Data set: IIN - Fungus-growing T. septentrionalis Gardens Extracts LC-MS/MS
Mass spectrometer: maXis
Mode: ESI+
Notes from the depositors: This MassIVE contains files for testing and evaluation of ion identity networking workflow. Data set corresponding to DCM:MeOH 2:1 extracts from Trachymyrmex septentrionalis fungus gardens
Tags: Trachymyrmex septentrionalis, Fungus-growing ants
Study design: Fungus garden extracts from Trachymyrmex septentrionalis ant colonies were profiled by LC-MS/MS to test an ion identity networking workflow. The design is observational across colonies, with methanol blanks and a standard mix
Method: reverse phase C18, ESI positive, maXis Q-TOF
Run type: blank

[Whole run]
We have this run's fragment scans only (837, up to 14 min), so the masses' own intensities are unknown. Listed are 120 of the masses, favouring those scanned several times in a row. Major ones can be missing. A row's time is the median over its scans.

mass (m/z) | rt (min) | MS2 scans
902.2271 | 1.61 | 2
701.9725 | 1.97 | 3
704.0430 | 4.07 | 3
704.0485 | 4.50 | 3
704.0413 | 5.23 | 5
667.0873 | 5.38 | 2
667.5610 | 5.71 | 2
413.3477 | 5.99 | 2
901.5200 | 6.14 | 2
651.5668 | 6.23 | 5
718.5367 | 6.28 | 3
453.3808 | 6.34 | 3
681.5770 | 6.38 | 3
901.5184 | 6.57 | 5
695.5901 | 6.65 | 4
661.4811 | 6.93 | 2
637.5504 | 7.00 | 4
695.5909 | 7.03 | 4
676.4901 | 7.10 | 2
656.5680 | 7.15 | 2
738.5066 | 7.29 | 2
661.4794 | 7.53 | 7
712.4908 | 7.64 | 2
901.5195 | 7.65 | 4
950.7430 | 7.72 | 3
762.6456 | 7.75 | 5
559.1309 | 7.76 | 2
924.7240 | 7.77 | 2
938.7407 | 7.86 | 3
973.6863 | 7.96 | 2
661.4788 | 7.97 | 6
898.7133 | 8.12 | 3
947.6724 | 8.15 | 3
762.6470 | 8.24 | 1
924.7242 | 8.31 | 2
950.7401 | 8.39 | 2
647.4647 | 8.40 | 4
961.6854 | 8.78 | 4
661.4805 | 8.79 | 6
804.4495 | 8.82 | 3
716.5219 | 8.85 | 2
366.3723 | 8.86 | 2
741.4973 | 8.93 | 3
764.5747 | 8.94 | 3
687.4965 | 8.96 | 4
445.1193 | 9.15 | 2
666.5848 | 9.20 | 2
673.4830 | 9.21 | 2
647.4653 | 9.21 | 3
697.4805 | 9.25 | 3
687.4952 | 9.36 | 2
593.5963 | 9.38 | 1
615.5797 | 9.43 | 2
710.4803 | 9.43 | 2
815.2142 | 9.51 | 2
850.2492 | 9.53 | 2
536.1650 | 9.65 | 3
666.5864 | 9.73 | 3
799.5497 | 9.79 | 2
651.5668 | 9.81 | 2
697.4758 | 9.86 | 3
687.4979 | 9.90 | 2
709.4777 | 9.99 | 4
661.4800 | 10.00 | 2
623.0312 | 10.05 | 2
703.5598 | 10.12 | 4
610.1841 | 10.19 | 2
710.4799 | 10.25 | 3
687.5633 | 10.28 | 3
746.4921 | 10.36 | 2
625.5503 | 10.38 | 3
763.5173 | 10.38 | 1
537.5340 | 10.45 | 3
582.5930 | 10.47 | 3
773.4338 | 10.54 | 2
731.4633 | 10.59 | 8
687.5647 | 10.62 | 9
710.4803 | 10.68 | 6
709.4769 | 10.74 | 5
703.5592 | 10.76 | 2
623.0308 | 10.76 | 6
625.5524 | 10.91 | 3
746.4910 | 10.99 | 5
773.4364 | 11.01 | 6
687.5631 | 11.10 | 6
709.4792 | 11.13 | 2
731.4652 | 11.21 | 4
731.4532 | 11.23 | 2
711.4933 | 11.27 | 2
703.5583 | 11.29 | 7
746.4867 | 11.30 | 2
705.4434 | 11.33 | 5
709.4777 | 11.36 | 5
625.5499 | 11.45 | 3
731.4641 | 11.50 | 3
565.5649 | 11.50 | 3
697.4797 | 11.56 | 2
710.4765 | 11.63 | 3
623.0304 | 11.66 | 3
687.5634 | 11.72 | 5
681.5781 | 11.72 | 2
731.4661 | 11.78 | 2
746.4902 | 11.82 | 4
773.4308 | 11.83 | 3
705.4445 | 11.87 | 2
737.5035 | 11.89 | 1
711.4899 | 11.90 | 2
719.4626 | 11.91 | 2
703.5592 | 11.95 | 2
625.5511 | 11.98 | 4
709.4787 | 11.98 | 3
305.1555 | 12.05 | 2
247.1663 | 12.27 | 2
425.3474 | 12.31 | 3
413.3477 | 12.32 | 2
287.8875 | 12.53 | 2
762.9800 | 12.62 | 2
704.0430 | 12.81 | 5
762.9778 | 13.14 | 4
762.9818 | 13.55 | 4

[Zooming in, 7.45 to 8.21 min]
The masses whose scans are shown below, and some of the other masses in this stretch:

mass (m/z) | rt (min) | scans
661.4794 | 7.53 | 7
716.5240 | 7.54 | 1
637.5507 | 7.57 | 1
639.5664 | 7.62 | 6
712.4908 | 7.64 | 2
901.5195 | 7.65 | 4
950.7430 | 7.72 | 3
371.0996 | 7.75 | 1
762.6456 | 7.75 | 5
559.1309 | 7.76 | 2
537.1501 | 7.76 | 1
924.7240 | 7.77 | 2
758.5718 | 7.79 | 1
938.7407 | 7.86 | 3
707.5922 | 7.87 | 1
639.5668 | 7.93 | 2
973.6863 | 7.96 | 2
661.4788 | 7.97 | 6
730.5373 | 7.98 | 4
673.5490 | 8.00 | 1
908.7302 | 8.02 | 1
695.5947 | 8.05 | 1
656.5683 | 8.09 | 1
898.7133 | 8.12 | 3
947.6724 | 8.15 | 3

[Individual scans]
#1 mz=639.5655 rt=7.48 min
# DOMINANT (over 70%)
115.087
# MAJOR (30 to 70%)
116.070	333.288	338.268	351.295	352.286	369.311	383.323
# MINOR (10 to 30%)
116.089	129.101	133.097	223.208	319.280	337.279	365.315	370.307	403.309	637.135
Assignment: Fragment formulas: 369.311 C21H41N2O3+, 352.286 C21H38NO3+, 338.268 C20H36NO3+, 333.288 C21H37N2O+, 116.070 C5H10NO2+, 115.087 C5H11N2O+. Likely formula C38H74N2O5 ([M+H]+, ion C38H75N2O5+). Class: Carboxylic acids and derivatives.
Candidates for C38H74N2O5 [M+H]+, with the chance of each:
  CCCCCCCCCCCCCCCCC(=O)OC(CCCCCCCC)CCCCCCC(=O)NC(CCCN)C(=O)O: 13%
  CCCCCCCCCCCCCCCCCC(=O)OC(CCCCCCC)CCCCCCC(=O)NC(CCCN)C(=O)O: 13%
  CCCCCCCCCCCCCCCC(=O)OC(CCCCCCCCCCCCCC)CC(=O)NC(CCCN)C(=O)O: 12%
  something else: 62%

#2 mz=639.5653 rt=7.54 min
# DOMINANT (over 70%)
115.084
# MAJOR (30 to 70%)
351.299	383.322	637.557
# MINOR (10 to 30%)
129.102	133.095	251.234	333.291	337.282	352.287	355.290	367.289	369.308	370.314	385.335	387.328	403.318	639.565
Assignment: Assigned product ions: 352.287 C21H38NO3+, 351.299 C21H39N2O2+. Likely formula C38H74N2O5 ([M+H]+, ion C38H75N2O5+).

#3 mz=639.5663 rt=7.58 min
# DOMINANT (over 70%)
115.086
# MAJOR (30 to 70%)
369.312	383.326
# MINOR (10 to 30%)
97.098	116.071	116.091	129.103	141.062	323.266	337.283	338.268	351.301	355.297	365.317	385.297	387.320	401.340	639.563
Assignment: Fragments: 383.326 C22H43N2O3+, 369.312 C21H41N2O3+, 115.086 C5H11N2O+. Likely formula C38H74N2O5 ([M+H]+, ion C38H75N2O5+). Class: Carboxylic acids and derivatives.
Candidates for C38H74N2O5 [M+H]+, with the chance of each:
  CCCCCCCCCCCCCCCCC(=O)OC(CCCCCCCC)CCCCCCC(=O)NC(CCCN)C(=O)O: 20%
  CCCCCCCCCCCCCCCC(=O)OC(CCCCCCCCCCCCCC)CC(=O)NC(CCCN)C(=O)O: 18%
  CCCCCCCCCCCCCCCCCC(=O)OC(CCCCCCC)CCCCCCC(=O)NC(CCCN)C(=O)O: 8%
  something else: 54%

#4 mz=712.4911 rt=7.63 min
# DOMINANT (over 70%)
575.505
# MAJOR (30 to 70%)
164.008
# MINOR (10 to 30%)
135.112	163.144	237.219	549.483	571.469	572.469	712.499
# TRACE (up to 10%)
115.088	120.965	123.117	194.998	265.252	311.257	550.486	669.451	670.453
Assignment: Losses from the precursor: C2H8NO4P to 571.469. Assigned ions: 669.451 C35H67NaO8P+, 571.469 C35H64NaO4+, 164.008 C2H8NNaO4P+. Likely formula C37H72NO8P ([M+Na]+, ion C37H72NNaO8P+). Class: Glycerophospholipids.

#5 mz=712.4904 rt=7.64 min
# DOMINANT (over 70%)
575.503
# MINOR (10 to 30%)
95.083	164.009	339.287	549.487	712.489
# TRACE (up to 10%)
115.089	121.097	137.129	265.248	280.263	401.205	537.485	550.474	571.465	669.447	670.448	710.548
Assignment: Fragment formulas: 670.448 C36H65NO8P+, 575.503 C37H67O4+, 549.487 C35H65O4+, 537.485 C34H65O4+, 339.287 C21H39O3+, 280.263 C18H34NO+. Best ion formula, uncertain: C39H71NO8P+. Class: Glycerophospholipids.

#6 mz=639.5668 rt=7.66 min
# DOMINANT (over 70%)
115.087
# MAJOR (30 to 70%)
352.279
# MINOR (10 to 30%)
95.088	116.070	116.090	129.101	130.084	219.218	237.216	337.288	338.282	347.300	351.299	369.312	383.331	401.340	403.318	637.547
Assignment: Peaks explained: 401.340 C22H45N2O4+, 369.312 C21H41N2O3+, 351.299 C21H39N2O2+, 115.087 C5H11N2O+. Best ion formula, uncertain: C38H75N2O5+. Class: Carboxylic acids and derivatives.
Candidates for C38H74N2O5 [M+H]+, with the chance of each:
  CCCCCCCCCCCCCCCCC(=O)OC(CCCCCCCC)CCCCCCC(=O)NC(CCCN)C(=O)O: 19%
  CCCCCCCCCCCCCCCCCC(=O)OC(CCCCCCC)CCCCCCC(=O)NC(CCCN)C(=O)O: 12%
  CCCCCCCCCCCCCCCC(=O)OC(CCCCCCCCCCCCCC)CC(=O)NC(CCCN)C(=O)O: 11%
  something else: 58%

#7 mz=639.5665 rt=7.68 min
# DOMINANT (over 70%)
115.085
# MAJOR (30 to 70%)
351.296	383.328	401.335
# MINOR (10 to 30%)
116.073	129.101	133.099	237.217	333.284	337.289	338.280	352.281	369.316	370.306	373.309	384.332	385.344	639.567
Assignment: Assigned product ions: 401.335 C22H45N2O4+, 383.328 C22H43N2O3+, 337.289 C25H37+. Best ion formula, uncertain: C38H75N2O5+.

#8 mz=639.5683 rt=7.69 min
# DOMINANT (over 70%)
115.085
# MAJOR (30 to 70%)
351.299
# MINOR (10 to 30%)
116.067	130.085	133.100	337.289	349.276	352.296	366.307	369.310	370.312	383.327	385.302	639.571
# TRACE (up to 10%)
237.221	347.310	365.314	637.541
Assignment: Fragment formulas: 383.327 C22H43N2O3+, 369.310 C21H41N2O3+, 351.299 C21H39N2O2+, 337.289 C25H37+, 133.100 C10H13+, 115.085 C5H11N2O+. Likely formula C38H74N2O5 ([M+H]+, ion C38H75N2O5+). Class: Carboxylic acids and derivatives.
Candidates for C38H74N2O5 [M+H]+, with the chance of each:
  CCCCCCCCCCCCCCCCC(=O)OC(CCCCCCCC)CCCCCCC(=O)NC(CCCN)C(=O)O: 19%
  CCCCCCCCCCCCCCCC(=O)OC(CCCCCCCCCCCCCC)CC(=O)NC(CCCN)C(=O)O: 10%
  CCCCCCCCCCCCCCC(=O)OC(CCCCCCCCC)CCCCCCCC(=O)NC(CCCN)C(=O)O: 6%
  something else: 65%

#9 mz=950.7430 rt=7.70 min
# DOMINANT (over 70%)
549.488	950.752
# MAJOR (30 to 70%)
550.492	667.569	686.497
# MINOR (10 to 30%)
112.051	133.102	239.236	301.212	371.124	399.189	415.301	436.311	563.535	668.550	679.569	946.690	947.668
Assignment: Small ions: 133.102 C10H13+. Formula: undetermined. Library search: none.

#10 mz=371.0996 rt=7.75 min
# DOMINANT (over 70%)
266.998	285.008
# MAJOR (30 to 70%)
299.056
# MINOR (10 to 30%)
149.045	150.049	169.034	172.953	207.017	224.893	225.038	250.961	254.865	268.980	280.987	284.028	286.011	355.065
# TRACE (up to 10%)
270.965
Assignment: Reads as siloxane background ion. A better scan would help confirm this.

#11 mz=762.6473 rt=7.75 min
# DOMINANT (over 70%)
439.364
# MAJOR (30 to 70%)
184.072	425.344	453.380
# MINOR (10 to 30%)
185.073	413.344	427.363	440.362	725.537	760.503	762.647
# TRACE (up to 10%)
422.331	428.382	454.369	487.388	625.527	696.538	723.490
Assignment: Peaks explained: 453.380 C23H54N2O4P+, 439.364 C22H52N2O4P+, 413.344 C28H45O2+. Tentatively the lipid SM 37:1;O2 (C42H85N2O6P, [M+NH4]+).

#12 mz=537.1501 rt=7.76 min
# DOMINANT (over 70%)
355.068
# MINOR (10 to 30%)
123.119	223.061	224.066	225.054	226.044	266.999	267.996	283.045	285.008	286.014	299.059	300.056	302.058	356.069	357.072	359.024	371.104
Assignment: Reads as siloxane background ion. A better scan would help confirm this.

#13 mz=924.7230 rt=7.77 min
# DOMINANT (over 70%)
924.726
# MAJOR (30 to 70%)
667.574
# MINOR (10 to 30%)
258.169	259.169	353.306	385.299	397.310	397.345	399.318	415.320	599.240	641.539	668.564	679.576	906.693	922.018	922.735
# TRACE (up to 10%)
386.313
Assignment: Formula: undetermined. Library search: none.

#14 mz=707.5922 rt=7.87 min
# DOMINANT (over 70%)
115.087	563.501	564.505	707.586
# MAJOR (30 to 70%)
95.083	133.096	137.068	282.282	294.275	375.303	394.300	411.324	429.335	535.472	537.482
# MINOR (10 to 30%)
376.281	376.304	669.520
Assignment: Small ions: 133.096 C5H13N2O2+, 115.087 C5H11N2O+. Formula: undetermined. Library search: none.

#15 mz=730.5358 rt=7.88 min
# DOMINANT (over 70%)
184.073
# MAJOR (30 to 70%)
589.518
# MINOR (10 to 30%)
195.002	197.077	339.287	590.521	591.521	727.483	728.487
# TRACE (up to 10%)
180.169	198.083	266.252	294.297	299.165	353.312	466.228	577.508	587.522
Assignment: Fragments: 589.518 C38H69O4+, 339.287 C21H39O3+, 184.073 C5H15NO4P+. The ion is C40H77NO8P+. Class: Glycerophospholipids.

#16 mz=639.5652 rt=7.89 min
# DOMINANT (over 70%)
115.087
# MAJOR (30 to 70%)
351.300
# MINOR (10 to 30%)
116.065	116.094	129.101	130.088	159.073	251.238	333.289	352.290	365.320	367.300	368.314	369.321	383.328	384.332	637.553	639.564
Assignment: Best ion formula, uncertain: C38H75N2O5+.
Candidates for C38H74N2O5 [M+H]+, with the chance of each:
  CCCCCCCCCCCCCCCC(=O)OC(CCCCCCCCCCCCCC)CC(=O)NC(CCCN)C(=O)O: 11%
  something else: 89%

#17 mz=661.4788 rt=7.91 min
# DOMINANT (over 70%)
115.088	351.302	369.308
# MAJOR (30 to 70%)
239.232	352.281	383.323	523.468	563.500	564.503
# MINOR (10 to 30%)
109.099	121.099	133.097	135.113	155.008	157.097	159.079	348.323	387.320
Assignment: Losses from the precursor: H3PO4 to 563.500. Small ions: 115.088 C5H11N2O+. Formula: undetermined. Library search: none.

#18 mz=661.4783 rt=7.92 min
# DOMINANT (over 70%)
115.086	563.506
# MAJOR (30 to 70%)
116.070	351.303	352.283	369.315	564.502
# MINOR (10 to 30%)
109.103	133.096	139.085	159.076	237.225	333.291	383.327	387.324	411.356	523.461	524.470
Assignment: Small ions: 133.096 C5H13N2O2+, 116.070 C5H10NO2+, 115.086 C5H11N2O+. Formula: undetermined. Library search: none.

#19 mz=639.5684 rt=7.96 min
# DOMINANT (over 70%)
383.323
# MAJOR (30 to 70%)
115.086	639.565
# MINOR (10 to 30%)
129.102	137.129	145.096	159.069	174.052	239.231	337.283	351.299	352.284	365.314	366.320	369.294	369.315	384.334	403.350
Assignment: Assigned product ions: 351.299 C21H39N2O2+, 115.086 C5H11N2O+. Best ion formula, uncertain: C38H75N2O5+.
Candidates for C38H74N2O5 [M+H]+, with the chance of each:
  CCCCCCCCCCCCCCCC(=O)OC(CCCCCCCCCCCCCC)CC(=O)NC(CCCN)C(=O)O: 6%
  NAOrn 16:0/17:0, CCCCCCCCCCCCCCCC(=O)OC(CCCCCCCC)CCCCCCCC(=O)NC(CCCN)C(=O)O: 4%
  something else: 90%

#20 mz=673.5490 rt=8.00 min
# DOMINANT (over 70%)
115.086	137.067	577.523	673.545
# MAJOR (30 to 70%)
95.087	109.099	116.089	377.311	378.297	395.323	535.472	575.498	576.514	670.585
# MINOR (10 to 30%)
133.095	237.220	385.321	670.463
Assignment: Best ion formula, uncertain: C39H74N2NaO5+. This ion alone may not settle the call.

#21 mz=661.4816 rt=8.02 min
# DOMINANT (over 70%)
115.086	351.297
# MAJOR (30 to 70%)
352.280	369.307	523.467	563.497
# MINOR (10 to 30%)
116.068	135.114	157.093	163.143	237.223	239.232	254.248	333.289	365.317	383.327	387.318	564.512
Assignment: Small ions: 163.143 C7H19N2O2+, 115.086 C5H11N2O+. Formula: undetermined. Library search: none.

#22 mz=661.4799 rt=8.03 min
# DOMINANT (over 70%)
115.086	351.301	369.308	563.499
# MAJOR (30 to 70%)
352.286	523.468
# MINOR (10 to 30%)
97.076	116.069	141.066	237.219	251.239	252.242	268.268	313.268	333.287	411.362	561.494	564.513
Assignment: Small ions: 115.086 C5H11N2O+, 97.076 C5H9N2+. Formula: undetermined. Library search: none.

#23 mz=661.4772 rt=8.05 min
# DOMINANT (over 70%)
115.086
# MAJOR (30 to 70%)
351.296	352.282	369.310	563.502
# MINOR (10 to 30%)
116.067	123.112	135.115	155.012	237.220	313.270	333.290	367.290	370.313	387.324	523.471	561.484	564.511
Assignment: Losses from the precursor: H3PO4 to 563.502. Small ions: 115.086 C5H11N2O+. Formula: undetermined. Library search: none.

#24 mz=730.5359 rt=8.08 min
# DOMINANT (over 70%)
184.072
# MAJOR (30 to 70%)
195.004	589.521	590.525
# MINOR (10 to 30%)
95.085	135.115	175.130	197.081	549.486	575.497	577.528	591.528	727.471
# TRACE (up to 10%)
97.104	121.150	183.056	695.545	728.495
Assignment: Losses from the precursor: C2H8NO4P to 589.521. Best ion formula, uncertain: C40H77NO8P+. Class: Glycerophospholipids.

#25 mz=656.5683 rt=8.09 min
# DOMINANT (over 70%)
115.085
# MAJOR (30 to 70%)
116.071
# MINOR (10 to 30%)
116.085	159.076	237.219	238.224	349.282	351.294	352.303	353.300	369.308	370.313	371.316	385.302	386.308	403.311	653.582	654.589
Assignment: Small ions: 116.071 C5H10NO2+, 115.085 C5H11N2O+. Formula: undetermined. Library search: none.

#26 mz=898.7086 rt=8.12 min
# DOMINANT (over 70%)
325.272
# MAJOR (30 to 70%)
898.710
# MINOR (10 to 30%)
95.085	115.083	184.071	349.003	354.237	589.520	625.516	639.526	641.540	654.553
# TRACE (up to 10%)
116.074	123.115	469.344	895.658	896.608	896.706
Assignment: Small ions: 95.085 C7H11+. Formula: undetermined. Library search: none.

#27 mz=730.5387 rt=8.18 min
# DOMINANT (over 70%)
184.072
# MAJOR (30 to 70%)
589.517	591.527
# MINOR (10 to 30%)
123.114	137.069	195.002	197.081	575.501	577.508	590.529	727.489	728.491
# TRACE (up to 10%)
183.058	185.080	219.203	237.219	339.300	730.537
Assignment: Losses from the precursor: C2H8NO4P to 589.517. Assigned ions: 590.529 C34H73NO4P+, 589.517 C38H69O4+, 575.501 C37H67O4+, 184.072 C5H15NO4P+. Best ion formula, uncertain: C40H77NO8P+. Class: Glycerophospholipids.

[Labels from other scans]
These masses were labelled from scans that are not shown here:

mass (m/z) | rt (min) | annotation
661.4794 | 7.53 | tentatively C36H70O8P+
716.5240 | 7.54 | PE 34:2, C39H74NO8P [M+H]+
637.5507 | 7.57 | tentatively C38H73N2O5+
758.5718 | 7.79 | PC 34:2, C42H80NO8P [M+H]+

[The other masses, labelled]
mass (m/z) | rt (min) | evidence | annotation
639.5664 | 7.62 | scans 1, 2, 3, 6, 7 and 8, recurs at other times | probably C38H74N2O5 [M+H]+ (perhaps background, or a peak's tail)
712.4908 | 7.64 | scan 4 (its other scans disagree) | probably C37H72NO8P [M+Na]+
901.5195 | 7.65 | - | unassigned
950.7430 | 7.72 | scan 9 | unassigned
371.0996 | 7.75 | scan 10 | probably a siloxane background ion
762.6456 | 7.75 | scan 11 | tentatively SM 37:1;O2, C42H85N2O6P [M+NH4]+
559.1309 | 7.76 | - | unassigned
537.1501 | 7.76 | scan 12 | probably a siloxane background ion
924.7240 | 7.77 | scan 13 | unassigned
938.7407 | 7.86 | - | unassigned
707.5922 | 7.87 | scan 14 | unassigned
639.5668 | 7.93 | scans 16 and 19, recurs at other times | tentatively C38H75N2O5+ (perhaps background, or a peak's tail)
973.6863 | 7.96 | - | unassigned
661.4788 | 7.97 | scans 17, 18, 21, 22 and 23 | unassigned
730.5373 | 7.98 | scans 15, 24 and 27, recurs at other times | C40H77NO8P+ (perhaps background, or a peak's tail)
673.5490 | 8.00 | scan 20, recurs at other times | tentatively C39H74N2NaO5+ (perhaps background, or a peak's tail)
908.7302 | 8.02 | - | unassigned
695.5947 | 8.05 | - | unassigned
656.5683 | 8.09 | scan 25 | unassigned
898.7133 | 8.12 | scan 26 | unassigned
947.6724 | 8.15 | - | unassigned